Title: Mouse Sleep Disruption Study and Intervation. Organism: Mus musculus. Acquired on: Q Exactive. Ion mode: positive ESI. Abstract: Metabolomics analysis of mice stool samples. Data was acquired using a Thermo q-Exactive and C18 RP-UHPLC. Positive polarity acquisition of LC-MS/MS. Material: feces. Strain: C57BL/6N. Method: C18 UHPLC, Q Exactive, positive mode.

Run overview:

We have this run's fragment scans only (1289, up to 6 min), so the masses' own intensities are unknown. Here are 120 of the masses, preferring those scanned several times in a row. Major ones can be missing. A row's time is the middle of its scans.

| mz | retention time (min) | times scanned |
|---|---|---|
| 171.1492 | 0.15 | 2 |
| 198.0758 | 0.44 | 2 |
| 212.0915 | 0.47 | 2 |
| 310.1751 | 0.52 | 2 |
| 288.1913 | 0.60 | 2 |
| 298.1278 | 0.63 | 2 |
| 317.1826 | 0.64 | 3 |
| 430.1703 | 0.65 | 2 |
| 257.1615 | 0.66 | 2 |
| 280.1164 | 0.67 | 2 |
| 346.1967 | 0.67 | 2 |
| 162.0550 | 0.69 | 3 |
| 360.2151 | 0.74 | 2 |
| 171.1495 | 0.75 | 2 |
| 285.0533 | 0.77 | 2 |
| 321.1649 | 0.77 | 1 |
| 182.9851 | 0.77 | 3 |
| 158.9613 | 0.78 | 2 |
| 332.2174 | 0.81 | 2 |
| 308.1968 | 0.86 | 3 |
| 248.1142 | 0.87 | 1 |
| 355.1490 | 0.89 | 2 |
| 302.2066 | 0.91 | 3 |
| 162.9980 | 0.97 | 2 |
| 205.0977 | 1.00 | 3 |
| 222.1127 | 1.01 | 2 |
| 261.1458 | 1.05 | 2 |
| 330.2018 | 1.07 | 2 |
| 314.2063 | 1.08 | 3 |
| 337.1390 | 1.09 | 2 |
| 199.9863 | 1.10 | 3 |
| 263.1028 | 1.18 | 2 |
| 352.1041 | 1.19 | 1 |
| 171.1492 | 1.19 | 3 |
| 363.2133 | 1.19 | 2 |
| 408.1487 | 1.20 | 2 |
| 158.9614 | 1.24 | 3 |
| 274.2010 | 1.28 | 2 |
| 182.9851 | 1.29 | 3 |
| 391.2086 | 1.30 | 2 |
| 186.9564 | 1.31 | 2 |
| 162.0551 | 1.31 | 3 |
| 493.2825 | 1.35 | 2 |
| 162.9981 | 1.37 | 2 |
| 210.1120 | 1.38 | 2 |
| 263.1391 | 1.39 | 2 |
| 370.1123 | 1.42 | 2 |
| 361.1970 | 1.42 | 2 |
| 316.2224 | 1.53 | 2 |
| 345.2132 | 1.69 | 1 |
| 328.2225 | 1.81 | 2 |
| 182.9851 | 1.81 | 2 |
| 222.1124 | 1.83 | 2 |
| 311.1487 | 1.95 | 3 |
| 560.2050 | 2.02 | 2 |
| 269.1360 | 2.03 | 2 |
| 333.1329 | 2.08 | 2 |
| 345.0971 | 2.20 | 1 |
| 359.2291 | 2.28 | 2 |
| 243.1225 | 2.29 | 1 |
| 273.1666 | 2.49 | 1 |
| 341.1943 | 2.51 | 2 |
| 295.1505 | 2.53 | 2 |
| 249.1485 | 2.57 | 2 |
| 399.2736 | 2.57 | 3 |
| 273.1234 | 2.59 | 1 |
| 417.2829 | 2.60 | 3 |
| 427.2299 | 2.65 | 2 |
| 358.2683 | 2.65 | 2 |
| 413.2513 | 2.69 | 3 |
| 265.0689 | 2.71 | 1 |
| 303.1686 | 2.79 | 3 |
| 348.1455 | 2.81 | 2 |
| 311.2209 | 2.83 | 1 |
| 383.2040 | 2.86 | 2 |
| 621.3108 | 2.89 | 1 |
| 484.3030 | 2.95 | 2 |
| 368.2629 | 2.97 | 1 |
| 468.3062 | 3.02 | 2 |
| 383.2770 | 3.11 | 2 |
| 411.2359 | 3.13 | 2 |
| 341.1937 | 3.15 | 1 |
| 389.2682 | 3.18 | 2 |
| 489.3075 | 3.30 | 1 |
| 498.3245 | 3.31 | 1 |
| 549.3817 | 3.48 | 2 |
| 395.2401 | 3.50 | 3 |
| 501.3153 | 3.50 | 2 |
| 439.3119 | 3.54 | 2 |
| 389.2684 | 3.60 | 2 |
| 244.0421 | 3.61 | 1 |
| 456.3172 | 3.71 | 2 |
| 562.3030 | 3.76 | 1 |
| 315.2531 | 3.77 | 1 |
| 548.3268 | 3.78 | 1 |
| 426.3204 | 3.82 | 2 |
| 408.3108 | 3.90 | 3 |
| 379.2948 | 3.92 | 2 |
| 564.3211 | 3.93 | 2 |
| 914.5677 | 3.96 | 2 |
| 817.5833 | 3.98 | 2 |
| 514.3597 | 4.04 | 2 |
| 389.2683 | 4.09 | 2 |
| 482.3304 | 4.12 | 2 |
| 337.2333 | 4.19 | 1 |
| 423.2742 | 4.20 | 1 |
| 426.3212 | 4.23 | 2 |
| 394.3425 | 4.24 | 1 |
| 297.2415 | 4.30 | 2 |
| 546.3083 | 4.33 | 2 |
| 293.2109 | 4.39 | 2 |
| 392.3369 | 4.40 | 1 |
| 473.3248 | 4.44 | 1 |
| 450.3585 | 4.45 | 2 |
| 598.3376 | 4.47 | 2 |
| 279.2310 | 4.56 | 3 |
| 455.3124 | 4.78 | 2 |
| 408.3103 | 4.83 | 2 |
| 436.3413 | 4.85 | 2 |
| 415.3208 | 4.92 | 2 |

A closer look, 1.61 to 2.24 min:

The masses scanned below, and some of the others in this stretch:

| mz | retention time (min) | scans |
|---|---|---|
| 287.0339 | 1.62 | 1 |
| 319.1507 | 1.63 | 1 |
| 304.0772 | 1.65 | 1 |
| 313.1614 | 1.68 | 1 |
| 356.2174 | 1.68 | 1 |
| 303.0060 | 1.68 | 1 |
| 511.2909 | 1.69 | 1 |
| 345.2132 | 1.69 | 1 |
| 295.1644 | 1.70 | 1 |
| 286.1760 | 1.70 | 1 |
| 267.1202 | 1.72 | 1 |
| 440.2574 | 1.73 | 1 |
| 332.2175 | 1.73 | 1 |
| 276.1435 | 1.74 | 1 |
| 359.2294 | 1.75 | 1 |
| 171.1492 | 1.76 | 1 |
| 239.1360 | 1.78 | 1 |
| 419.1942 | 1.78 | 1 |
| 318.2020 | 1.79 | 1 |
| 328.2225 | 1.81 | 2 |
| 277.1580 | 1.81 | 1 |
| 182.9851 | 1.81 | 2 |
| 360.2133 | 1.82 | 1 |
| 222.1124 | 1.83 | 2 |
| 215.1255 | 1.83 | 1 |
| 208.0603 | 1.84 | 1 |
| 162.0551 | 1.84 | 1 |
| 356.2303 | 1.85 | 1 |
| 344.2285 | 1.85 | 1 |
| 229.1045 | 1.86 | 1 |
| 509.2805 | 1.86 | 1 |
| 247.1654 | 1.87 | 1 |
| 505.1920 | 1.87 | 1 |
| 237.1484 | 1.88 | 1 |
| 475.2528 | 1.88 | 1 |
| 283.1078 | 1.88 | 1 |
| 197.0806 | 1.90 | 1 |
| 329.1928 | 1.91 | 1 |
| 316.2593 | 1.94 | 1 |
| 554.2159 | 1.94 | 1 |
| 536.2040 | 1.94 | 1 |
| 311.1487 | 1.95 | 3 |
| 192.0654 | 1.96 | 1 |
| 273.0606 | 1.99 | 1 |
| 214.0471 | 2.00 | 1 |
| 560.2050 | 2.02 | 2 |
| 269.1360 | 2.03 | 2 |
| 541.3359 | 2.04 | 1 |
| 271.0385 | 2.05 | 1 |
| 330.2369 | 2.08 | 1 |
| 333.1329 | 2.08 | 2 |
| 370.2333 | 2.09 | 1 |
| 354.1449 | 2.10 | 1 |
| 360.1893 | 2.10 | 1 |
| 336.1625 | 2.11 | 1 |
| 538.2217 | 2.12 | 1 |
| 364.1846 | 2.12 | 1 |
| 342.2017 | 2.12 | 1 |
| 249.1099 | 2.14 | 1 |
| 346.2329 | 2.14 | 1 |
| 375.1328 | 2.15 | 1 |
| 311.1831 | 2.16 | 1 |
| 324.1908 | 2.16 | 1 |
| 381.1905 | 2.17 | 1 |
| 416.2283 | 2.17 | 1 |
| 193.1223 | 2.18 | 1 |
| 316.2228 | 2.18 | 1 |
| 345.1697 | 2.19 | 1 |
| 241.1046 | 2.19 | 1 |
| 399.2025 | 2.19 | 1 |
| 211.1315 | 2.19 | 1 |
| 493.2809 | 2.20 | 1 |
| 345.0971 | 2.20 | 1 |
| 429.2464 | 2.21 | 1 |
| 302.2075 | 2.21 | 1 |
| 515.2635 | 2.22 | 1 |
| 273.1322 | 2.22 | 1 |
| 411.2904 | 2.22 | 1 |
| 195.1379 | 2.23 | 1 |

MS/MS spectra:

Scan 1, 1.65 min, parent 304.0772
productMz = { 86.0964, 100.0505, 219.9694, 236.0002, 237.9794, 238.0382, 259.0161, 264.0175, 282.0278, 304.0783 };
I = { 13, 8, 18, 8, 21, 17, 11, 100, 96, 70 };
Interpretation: Small ions: 86.0964 C5H12N+. No confident formula. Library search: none.

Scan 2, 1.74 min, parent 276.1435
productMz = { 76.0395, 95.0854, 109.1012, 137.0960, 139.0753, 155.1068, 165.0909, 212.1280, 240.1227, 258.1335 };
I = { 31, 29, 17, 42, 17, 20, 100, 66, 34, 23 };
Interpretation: Likely formula C12H21NO6 ([M+H]+, ion C12H22NO6+).
Peak formulas, by exact mass:
258.1335 = C12H20NO5+ (H2O lost)
240.1227 = C12H18NO4+ (2 H2O lost)
212.1280 = C11H18NO3+ (CH2O2 + H2O lost)
165.0909 = C10H13O2+
155.1068 = C9H15O2+
139.0753 = C8H11O2+
137.0960 = C9H13O+
109.1012 = C8H13+
95.0854 = C7H11+
76.0395 = C2H6NO2+

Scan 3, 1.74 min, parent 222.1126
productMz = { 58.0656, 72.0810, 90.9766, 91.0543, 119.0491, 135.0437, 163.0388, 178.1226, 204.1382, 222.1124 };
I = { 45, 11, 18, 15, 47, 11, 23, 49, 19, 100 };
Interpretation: Composition C12H16NO3+; not identified further.
Chance of each structure for C12H16NO3 [M]+:
C[N+](C)(C)CC(=O)c1ccc(C(=O)O)cc1 (in silico) (9%)
C[N+](C)(C)C(C(=O)O)C(=O)c1ccccc1 (in silico) (7%)
other (84%)
Peak formulas, by exact mass:
222.1124 = precursor
178.1226 = C11H16NO+ (CO2 lost)
163.0388 = C9H7O3+ (C3H9N lost)
135.0437 = C8H7O2+ (C4H9NO lost)
119.0491 = C8H7O+
91.0543 = C7H7+
72.0810 = C4H10N+
58.0656 = C3H8N+

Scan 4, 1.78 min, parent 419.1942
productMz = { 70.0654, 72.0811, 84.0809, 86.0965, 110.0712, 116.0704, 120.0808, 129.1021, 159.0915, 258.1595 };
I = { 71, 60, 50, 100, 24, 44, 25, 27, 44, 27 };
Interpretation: Tentatively CC(C)C(N)C(=O)NC(Cc1c[nH]c2ccccc12)C(=O)NC(CC(=O)O)C(=O)O or a related isomer (C20H26N4O6, [M+H]+).
Chance of each structure for C20H26N4O6 [M+H]+:
CC(C)C(N)C(=O)NC(Cc1c[nH]c2ccccc12)C(=O)NC(CC(=O)O)C(=O)O (11%)
CC(C)C(NC(=O)C(N)Cc1c[nH]c2ccccc12)C(=O)NC(CC(=O)O)C(=O)O (3%)
other (86%)
Peak formulas, by exact mass:
258.1595 = C15H20N3O+
159.0915 = C10H11N2+
129.1021 = C6H13N2O+
120.0808 = C8H10N+
116.0704 = C5H10NO2+
110.0712 = C5H8N3+
86.0965 = C5H12N+
84.0809 = C5H10N+
72.0811 = C4H10N+
70.0654 = C4H8N+

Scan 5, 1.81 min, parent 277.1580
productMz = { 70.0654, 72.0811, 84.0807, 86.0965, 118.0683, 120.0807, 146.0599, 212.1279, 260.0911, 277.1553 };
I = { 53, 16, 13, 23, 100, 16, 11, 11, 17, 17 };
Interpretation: Likely formula C12H24N2O3S ([M+H]+, ion C12H25N2O3S+).
Peak formulas, by exact mass:
277.1553 = precursor
212.1279 = C11H18NO3+
146.0599 = C9H8NO+
120.0807 = C8H10N+
118.0683 = C5H12NS+
86.0965 = C5H12N+
84.0807 = C5H10N+
72.0811 = C4H10N+
70.0654 = C4H8N+

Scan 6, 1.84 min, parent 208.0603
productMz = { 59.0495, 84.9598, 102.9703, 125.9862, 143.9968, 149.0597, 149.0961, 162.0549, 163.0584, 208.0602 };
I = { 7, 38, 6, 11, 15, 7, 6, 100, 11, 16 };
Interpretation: Likely formula C10H9NO4 ([M+H]+, ion C10H10NO4+).
Peak formulas, by exact mass:
208.0602 = precursor
162.0549 = C9H8NO2+ (CH2O2 lost)
149.0597 = C9H9O2+ (CHNO2 lost)

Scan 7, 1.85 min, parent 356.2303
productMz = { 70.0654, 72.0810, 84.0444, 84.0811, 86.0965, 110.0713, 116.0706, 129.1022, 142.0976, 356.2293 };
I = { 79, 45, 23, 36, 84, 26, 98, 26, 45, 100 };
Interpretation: Small ions: 116.0706 C5H10NO2+, 86.0965 C5H12N+, 84.0811 C5H10N+, 84.0444 C4H6NO+, 72.0810 C4H10N+, 70.0654 C4H8N+. Possible markers: 86.0965 (leucine or isoleucine immonium), 84.0811 (lysine or pipecolate immonium), 84.0444 (glutamate or glutamine fragment). No confident formula. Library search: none.

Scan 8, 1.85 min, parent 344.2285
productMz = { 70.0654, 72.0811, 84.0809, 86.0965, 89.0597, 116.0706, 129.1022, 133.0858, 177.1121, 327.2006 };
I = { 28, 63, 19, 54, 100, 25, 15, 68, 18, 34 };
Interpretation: Composition C14H34NO8+; not identified further.
Peak formulas, by exact mass:
327.2006 = C14H31O8+ (NH3 lost)
177.1121 = C8H17O4+
133.0858 = C6H13O3+
89.0597 = C4H9O2+

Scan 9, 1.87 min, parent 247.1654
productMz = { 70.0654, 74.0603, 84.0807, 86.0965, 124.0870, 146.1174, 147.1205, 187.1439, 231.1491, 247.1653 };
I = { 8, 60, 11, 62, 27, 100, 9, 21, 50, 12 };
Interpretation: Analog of Thr-Ile (CCC(C)C(NC(=O)C(N)C(C)O)C(=O)O); mass difference +14.0157, +CH2. That gives C11H22N2O4 ([M+H]+). The formula is firmer than the structure.
Peak formulas, by exact mass:
247.1653 = precursor
187.1439 = C9H19N2O2+ (C2H4O2 lost)
146.1174 = C7H16NO2+
86.0965 = C5H12N+
84.0807 = C5H10N+
74.0603 = C3H8NO+
70.0654 = C4H8N+

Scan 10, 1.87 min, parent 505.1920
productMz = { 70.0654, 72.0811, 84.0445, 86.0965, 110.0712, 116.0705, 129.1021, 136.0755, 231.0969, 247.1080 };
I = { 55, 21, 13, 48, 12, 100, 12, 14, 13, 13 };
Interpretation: Likely formula C23H28N4O9 ([M+H]+, ion C23H29N4O9+).
Chance of each structure for C23H28N4O9 [M+H]+:
O=C(O)CC(NC(=O)C(Cc1ccc(O)cc1)NC(=O)C1CCC(=O)N1)C(=O)N1CCCC1C(=O)O (in silico) (20%)
other (80%)
Peak formulas, by exact mass:
247.1080 = C13H15N2O3+
231.0969 = C9H15N2O5+
136.0755 = C8H10NO+
129.1021 = C6H13N2O+
116.0705 = C5H10NO2+
110.0712 = C5H8N3+
86.0965 = C5H12N+
84.0445 = C4H6NO+
72.0811 = C4H10N+
70.0654 = C4H8N+

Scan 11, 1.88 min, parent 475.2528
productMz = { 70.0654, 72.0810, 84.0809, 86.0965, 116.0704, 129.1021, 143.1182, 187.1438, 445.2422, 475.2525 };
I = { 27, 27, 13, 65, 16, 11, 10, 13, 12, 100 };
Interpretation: Precursor loses CH2O to 445.2422. Small ions: 116.0704 C5H10NO2+, 86.0965 C5H12N+, 84.0809 C5H10N+, 72.0810 C4H10N+, 70.0654 C4H8N+. Possible markers: 86.0965 (leucine or isoleucine immonium), 84.0809 (lysine or pipecolate immonium), 70.0654 (proline immonium). No confident formula. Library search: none.

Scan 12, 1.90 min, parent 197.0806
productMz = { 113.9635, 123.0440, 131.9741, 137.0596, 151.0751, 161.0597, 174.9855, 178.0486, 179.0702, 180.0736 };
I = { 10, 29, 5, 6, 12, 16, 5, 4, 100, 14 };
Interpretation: Likely formula C10H12O4 ([M+H]+, ion C10H13O4+).
Peak formulas, by exact mass:
179.0702 = C10H11O3+ (H2O lost)
161.0597 = C10H9O2+ (2 H2O lost)
151.0751 = C9H11O2+ (CH2O2 lost)
137.0596 = C8H9O2+ (C2H4O2 lost)
123.0440 = C7H7O2+ (C3H6O2 lost)

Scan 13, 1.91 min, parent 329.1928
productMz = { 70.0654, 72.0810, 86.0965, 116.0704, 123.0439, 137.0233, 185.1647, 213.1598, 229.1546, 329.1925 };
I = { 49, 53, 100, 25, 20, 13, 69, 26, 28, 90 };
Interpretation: Small ions: 116.0704 C5H10NO2+, 86.0965 C5H12N+, 72.0810 C4H10N+, 70.0654 C4H8N+. Possible markers: 86.0965 (leucine or isoleucine immonium), 70.0654 (proline immonium). No confident formula. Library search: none.

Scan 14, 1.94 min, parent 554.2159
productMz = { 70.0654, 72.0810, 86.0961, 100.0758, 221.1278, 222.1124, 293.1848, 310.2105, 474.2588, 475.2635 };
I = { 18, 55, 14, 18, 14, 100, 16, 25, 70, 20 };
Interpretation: Likely formula C25H35N3O9S ([M+H]+, ion C25H36N3O9S+). A better scan would help confirm this.
Peak formulas, by exact mass:
474.2588 = C25H36N3O6+ (SO3 lost)
310.2105 = C16H28N3O3+
293.1848 = C16H25N2O3+
222.1124 = C12H16NO3+
221.1278 = C12H17N2O2+
100.0758 = C5H10NO+
86.0961 = C5H12N+
72.0810 = C4H10N+
70.0654 = C4H8N+

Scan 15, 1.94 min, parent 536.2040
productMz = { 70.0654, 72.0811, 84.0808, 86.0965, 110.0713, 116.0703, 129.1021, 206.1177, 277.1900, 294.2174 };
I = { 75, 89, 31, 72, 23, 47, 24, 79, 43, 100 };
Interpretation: Likely formula C25H33N3O8S ([M+H]+, ion C25H34N3O8S+).
Peak formulas, by exact mass:
294.2174 = C16H28N3O2+
277.1900 = C16H25N2O2+
206.1177 = C12H16NO2+
129.1021 = C6H13N2O+
116.0703 = C5H10NO2+
110.0713 = C5H8N3+
86.0965 = C5H12N+
84.0808 = C5H10N+
72.0811 = C4H10N+
70.0654 = C4H8N+

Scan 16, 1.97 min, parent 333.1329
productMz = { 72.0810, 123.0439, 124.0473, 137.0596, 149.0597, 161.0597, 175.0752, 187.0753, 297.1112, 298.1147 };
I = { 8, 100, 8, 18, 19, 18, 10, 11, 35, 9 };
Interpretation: Likely formula C18H20O6 ([M+H]+, ion C18H21O6+).
Peak formulas, by exact mass:
297.1112 = C18H17O4+ (2 H2O lost)
187.0753 = C12H11O2+
175.0752 = C11H11O2+
161.0597 = C10H9O2+
149.0597 = C9H9O2+
137.0596 = C8H9O2+
123.0439 = C7H7O2+

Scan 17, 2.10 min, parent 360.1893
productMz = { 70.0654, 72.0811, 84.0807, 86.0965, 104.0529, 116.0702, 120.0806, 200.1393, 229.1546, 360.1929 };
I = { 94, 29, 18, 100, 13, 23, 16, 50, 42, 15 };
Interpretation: Small ions: 120.0806 C8H10N+, 116.0702 C5H10NO2+, 86.0965 C5H12N+, 84.0807 C5H10N+, 72.0811 C4H10N+, 70.0654 C4H8N+. Possible markers: 120.0806 (phenylalanine immonium), 86.0965 (leucine or isoleucine immonium), 84.0807 (lysine or pipecolate immonium). No confident formula. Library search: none.

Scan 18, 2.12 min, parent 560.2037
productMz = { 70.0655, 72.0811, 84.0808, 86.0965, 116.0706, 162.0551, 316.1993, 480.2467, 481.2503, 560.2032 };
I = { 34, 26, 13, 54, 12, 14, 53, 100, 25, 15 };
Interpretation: Likely formula C25H35N3O8S ([M+Na]+, ion C25H35N3NaO8S+). Another ion of the same compound would help confirm this.
Peak formulas, by exact mass:
560.2032 = precursor
480.2467 = C25H35N3NaO5+ (SO3 lost)
316.1993 = C16H27N3NaO2+
162.0551 = C9H8NO2+
116.0706 = C5H10NO2+
86.0965 = C5H12N+
84.0808 = C5H10N+
72.0811 = C4H10N+
70.0655 = C4H8N+

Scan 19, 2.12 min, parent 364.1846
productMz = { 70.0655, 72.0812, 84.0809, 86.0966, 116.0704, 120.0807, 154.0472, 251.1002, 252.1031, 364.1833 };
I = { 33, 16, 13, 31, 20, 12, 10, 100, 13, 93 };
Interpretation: Ion formula probably C16H27N3NaO5+.
Peak formulas, by exact mass:
364.1833 = precursor
251.1002 = C10H16N2NaO4+
154.0472 = C5H9NNaO3+
120.0807 = C8H10N+
116.0704 = C5H10NO2+
86.0966 = C5H12N+
84.0809 = C5H10N+
72.0812 = C4H10N+
70.0655 = C4H8N+

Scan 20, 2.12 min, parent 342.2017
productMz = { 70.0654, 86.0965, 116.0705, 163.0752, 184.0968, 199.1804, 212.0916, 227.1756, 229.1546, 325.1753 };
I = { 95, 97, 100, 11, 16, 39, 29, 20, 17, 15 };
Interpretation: Likely formula C16H27N3O5 ([M+H]+, ion C16H28N3O5+). A better scan would help confirm this.
Peak formulas, by exact mass:
325.1753 = C16H25N2O5+ (NH3 lost)
229.1546 = C11H21N2O3+
227.1756 = C12H23N2O2+
212.0916 = C10H14NO4+
199.1804 = C11H23N2O+
184.0968 = C9H14NO3+
163.0752 = C10H11O2+
116.0705 = C5H10NO2+
86.0965 = C5H12N+
70.0654 = C4H8N+

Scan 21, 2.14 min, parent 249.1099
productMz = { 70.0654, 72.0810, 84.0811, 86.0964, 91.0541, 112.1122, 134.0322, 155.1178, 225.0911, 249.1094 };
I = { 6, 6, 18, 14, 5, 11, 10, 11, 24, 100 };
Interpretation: Small ions: 112.1122 C7H14N+, 91.0541 C7H7+, 86.0964 C5H12N+, 84.0811 C5H10N+, 72.0810 C4H10N+, 70.0654 C4H8N+. Possible markers: 91.0541 (benzyl or tropylium), 86.0964 (leucine or isoleucine immonium), 84.0811 (lysine or pipecolate immonium). No confident formula. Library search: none.

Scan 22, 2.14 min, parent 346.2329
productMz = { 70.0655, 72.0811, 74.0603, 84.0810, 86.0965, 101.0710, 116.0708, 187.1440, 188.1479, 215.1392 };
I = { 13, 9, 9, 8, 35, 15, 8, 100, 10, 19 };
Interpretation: Likely formula C16H31N3O5 ([M+H]+, ion C16H32N3O5+). A better scan would help confirm this.
Peak formulas, by exact mass:
215.1392 = C10H19N2O3+
187.1440 = C9H19N2O2+
116.0708 = C5H10NO2+
101.0710 = C4H9N2O+
86.0965 = C5H12N+
84.0810 = C5H10N+
74.0603 = C3H8NO+
72.0811 = C4H10N+
70.0655 = C4H8N+

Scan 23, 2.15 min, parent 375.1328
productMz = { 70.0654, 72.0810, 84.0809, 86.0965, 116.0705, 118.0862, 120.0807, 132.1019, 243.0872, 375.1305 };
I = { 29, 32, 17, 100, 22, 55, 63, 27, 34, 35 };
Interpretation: Ion formula probably C17H19N4O6+.
Chance of each structure for C17H18N4O6 [M+H]+:
Vitamin B2 aldehyde, Cc1cc2nc3c(=O)[nH]c(=O)nc-3n(CC(O)C(O)C(O)C=O)c2cc1C (41%)
Cc1cc2nc3c(=O)[nH]c(=O)nc-3n(CC3OC(O)C(O)C3O)c2cc1C (11%)
Cc1cc2nc3c(=O)[nH]c(=O)nc-3n(C3OCC(O)C(O)C3O)c2cc1C (6%)
other (42%)
Peak formulas, by exact mass:
375.1305 = precursor
243.0872 = C12H11N4O2+
120.0807 = C8H10N+
118.0862 = C5H12NO2+
116.0705 = C5H10NO2+
86.0965 = C5H12N+
84.0809 = C5H10N+
72.0810 = C4H10N+
70.0654 = C4H8N+

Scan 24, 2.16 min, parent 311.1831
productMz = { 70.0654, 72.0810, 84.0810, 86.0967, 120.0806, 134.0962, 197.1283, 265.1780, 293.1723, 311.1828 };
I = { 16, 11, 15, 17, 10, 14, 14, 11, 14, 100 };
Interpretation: Precursor loses H2O to 293.1723, CH2O2 to 265.1780. Small ions: 134.0962 C9H12N+, 120.0806 C8H10N+, 86.0967 C5H12N+, 84.0810 C5H10N+, 72.0810 C4H10N+, 70.0654 C4H8N+. Possible markers: 120.0806 (phenylalanine immonium), 86.0967 (leucine or isoleucine immonium), 84.0810 (lysine or pipecolate immonium). No confident formula. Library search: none.

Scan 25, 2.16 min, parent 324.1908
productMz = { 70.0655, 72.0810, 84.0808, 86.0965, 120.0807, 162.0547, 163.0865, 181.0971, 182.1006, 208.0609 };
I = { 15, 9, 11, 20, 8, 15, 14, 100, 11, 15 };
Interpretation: Ion formula probably C14H27N3NaO4+. A better scan would help confirm this.
Peak formulas, by exact mass:
181.0971 = C9H13N2O2+
163.0865 = C9H11N2O+
162.0547 = C9H8NO2+
120.0807 = C8H10N+
86.0965 = C5H12N+
84.0808 = C5H10N+
72.0810 = C4H10N+
70.0655 = C4H8N+

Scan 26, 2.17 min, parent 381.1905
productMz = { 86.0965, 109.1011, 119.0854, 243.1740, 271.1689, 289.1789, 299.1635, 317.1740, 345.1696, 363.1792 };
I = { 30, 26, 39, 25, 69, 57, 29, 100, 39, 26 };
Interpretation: Precursor loses H2O to 363.1792, 2 H2O to 345.1696, CH2O2 + H2O to 317.1740. Small ions: 119.0854 C9H11+, 109.1011 C8H13+, 86.0965 C5H12N+. Possible markers: 86.0965 (leucine or isoleucine immonium). Ranked ion formulas (unconfirmed): C21H25N4O3+, score 0.16. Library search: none.

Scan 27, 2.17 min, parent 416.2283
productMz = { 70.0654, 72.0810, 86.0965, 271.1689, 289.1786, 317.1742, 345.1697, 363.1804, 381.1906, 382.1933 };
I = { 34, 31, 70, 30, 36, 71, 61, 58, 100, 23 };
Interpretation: Composition C20H34NO8+; not identified further.
Peak formulas, by exact mass:
381.1906 = C20H29O7+ (H2O + NH3 lost)
363.1804 = C20H27O6+ (2 H2O + NH3 lost)
345.1697 = C20H25O5+
317.1742 = C19H25O4+
289.1786 = C18H25O3+
271.1689 = C18H23O2+

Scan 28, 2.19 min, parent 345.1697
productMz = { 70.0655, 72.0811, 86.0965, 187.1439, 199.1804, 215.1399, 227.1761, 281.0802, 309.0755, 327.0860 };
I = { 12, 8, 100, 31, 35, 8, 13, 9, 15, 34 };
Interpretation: Small ions: 86.0965 C5H12N+, 72.0811 C4H10N+, 70.0655 C4H8N+. Possible markers: 86.0965 (leucine or isoleucine immonium). No confident formula. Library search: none.

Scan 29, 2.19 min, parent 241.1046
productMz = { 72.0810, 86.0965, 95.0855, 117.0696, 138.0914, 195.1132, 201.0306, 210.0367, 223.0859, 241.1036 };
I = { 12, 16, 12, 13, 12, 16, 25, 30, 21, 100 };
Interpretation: Small ions: 117.0696 C9H9+, 95.0855 C7H11+, 86.0965 C5H12N+, 72.0810 C4H10N+. Possible markers: 86.0965 (leucine or isoleucine immonium). No confident formula. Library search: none.

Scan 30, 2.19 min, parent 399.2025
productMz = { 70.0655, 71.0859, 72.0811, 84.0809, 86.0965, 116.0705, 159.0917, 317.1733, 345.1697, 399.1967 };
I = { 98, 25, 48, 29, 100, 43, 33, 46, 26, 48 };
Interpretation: Precursor loses 3 H2O to 345.1697. Ranked ion formulas (unconfirmed): C21H27N4O4+, score 0.58. The first would be C21H26N4O4 as [M+H]+. Under C21H27N4O4+: fragment formulas: 345.1697 C21H21N4O+, 159.0917 C10H11N2+, 116.0705 C5H10NO2+, 86.0965 C5H12N+, 84.0809 C5H10N+, 72.0811 C4H10N+, 71.0859 C5H11+, 70.0655 C4H8N+. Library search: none.

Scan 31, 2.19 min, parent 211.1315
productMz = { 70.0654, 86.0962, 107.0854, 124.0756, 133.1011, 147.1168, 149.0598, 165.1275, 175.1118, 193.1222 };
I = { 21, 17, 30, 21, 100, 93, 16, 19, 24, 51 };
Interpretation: Precursor loses H2O to 193.1222, CH2O2 + H2O to 147.1168. Small ions: 147.1168 C11H15+, 133.1011 C10H13+, 107.0854 C8H11+, 86.0962 C5H12N+. Possible markers: 86.0962 (leucine or isoleucine immonium). No confident formula. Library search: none.

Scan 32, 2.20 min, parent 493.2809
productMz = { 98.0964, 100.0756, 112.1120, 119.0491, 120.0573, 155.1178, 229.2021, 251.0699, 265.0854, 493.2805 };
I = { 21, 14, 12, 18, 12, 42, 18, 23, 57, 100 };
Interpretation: Tentatively O=C1C2c3cc(ccc3OC2c2ccc(O)cc2)C2CC(O)=NCCCN1CCCCNCCCN2 or a related isomer (C28H36N4O4, [M+H]+).
Chance of each structure for C28H36N4O4 [M+H]+:
O=C1C2c3cc(ccc3OC2c2ccc(O)cc2)C2CC(O)=NCCCN1CCCCNCCCN2 (35%)
O=C1CC2NCCCNCCCCN(CCCN1)C(=O)C=Cc1ccc(O)c(c1)Oc1ccc2cc1 (12%)
O=C1CC2NCCCNCCCCN(CCCN1)C(=O)C1c3c(cccc32)OC1c1ccc(O)cc1 (11%)
O=C1CC2NCCCCNCCCN(CCCN1)C(=O)C1c3cc2ccc3OC1c1ccc(O)cc1 (6%)
other (36%)
Peak formulas, by exact mass:
493.2805 = precursor
265.0854 = C17H13O3+
251.0699 = C16H11O3+
229.2021 = C11H25N4O+
155.1178 = C8H15N2O+
120.0573 = C8H8O+•
119.0491 = C8H7O+
112.1120 = C7H14N+
100.0756 = C5H10NO+
98.0964 = C6H12N+

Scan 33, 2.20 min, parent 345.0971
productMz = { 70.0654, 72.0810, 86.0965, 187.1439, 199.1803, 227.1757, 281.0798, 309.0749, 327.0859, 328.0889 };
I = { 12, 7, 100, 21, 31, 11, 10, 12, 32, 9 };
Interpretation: Precursor loses H2O to 327.0859, 2 H2O to 309.0749. Small ions: 86.0965 C5H12N+, 72.0810 C4H10N+, 70.0654 C4H8N+. Possible markers: 86.0965 (leucine or isoleucine immonium). No confident formula. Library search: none.

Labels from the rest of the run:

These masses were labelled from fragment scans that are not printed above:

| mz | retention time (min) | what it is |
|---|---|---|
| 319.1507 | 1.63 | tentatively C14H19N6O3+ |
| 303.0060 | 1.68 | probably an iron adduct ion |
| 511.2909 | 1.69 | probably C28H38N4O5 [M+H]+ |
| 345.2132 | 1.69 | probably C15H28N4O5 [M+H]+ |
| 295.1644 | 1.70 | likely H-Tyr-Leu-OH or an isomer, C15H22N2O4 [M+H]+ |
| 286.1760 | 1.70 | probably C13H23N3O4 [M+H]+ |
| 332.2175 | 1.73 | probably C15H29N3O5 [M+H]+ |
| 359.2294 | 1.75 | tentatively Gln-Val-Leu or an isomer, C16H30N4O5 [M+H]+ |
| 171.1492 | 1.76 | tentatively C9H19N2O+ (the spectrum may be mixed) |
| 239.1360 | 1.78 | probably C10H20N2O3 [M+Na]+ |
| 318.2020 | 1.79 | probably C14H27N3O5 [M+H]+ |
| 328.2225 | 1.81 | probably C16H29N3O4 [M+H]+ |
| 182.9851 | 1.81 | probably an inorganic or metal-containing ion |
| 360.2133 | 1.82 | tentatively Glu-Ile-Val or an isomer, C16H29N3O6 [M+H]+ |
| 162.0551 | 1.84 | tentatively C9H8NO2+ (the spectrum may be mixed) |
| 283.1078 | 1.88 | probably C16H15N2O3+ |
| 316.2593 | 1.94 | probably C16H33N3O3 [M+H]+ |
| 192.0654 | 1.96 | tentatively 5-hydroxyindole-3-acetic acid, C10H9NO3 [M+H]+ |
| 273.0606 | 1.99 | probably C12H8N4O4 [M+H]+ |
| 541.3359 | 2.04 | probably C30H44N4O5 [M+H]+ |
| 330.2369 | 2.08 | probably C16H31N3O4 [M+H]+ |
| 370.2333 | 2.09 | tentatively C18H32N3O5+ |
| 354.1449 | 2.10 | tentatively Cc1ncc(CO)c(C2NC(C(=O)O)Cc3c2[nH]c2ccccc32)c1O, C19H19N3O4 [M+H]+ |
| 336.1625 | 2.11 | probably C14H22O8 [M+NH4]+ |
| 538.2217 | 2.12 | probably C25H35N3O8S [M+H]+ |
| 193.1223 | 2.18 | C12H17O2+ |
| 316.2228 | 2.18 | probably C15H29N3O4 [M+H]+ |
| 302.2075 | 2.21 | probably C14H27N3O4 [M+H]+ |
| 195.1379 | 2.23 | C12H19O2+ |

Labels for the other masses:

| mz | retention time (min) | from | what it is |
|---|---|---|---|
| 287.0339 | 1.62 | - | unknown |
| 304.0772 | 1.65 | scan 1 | unknown |
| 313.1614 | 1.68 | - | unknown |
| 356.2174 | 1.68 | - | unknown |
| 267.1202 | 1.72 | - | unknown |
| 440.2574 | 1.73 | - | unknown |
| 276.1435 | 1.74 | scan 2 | probably C12H21NO6 [M+H]+ |
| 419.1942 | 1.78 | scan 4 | tentatively CC(C)C(N)C(=O)NC(Cc1c[nH]c2ccccc12)C(=O)NC(CC(=O)O)C(=O)O or an isomer, C20H26N4O6 [M+H]+ |
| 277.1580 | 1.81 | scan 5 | probably C12H24N2O3S [M+H]+ |
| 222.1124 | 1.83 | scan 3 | C12H16NO3+ |
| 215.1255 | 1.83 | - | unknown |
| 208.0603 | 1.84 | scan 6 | probably C10H9NO4 [M+H]+ |
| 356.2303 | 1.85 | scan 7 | unknown |
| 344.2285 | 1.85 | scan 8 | C14H34NO8+ |
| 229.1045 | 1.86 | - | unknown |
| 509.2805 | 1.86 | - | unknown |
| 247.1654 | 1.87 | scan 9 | probably C11H22N2O4 [M+H]+ |
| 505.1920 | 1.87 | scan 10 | probably C23H28N4O9 [M+H]+ |
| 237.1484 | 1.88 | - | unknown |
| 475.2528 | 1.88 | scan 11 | unknown |
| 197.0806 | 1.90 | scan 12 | probably C10H12O4 [M+H]+ |
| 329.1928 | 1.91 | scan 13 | unknown |
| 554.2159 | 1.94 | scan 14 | probably C25H35N3O9S [M+H]+ |
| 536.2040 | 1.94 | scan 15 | probably C25H33N3O8S [M+H]+ |
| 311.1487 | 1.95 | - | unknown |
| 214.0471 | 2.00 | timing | probably [M+Na]+ of the molecule that gives 192.0654 (tentatively 5-hydroxyindole-3-acetic acid) |
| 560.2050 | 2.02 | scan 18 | probably C25H35N3O8S [M+Na]+ |
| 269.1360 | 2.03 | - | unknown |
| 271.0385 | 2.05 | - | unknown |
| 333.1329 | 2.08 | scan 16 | probably C18H20O6 [M+H]+ |
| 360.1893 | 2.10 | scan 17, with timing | probably [M+2Na-H]+ of the molecule that gives 316.2228 (C15H29N3O4) |
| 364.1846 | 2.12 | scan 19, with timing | probably [M+Na]+ of the molecule that gives 342.2017 (C16H27N3O5) |
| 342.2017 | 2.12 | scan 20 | probably C16H27N3O5 [M+H]+ |
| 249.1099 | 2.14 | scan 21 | unknown |
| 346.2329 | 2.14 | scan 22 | probably C16H31N3O5 [M+H]+ |
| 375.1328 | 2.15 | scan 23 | tentatively C17H19N4O6+ |
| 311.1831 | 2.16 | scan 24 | unknown |
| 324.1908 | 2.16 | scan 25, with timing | probably [M+Na]+ of the molecule that gives 302.2075 (C14H27N3O4) |
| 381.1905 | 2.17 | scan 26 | unknown |
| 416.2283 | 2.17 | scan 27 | C20H34NO8+ |
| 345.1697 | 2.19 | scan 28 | unknown |
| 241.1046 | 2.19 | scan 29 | unknown |
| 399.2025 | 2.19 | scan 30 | unknown |
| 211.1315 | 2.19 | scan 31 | unknown |
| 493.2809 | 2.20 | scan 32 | tentatively O=C1C2c3cc(ccc3OC2c2ccc(O)cc2)C2CC(O)=NCCCN1CCCCNCCCN2 or an isomer, C28H36N4O4 [M+H]+ |
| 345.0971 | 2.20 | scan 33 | unknown |
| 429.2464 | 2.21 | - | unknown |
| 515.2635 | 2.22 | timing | probably [M+Na]+ of the molecule that gives 493.2809 (C28H36N4O4) |
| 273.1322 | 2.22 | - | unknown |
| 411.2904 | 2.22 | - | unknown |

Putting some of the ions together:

- At 1.96 min, 2 masses probably come from one molecule, tentatively 5-hydroxyindole-3-acetic acid (C10H9NO3): 192.0654 [M+H]+ and 214.0471 [M+Na]+.
- At 2.12 min, 2 masses probably come from one molecule, C16H27N3O5: 342.2017 [M+H]+ and 364.1846 [M+Na]+.
- At 2.18 min, 2 masses probably come from one molecule, C15H29N3O4: 316.2228 [M+H]+ and 360.1893 [M+2Na-H]+.
- At 2.20 min, 2 masses probably come from one molecule, tentatively O=C1C2c3cc(ccc3OC2c2ccc(O)cc2)C2CC(O)=NCCCN1CCCCNCCCN2 or an isomer (C28H36N4O4): 493.2809 [M+H]+ and 515.2635 [M+Na]+.
- At 2.21 min, 2 masses probably come from one molecule, C14H27N3O4: 302.2075 [M+H]+ and 324.1908 [M+Na]+.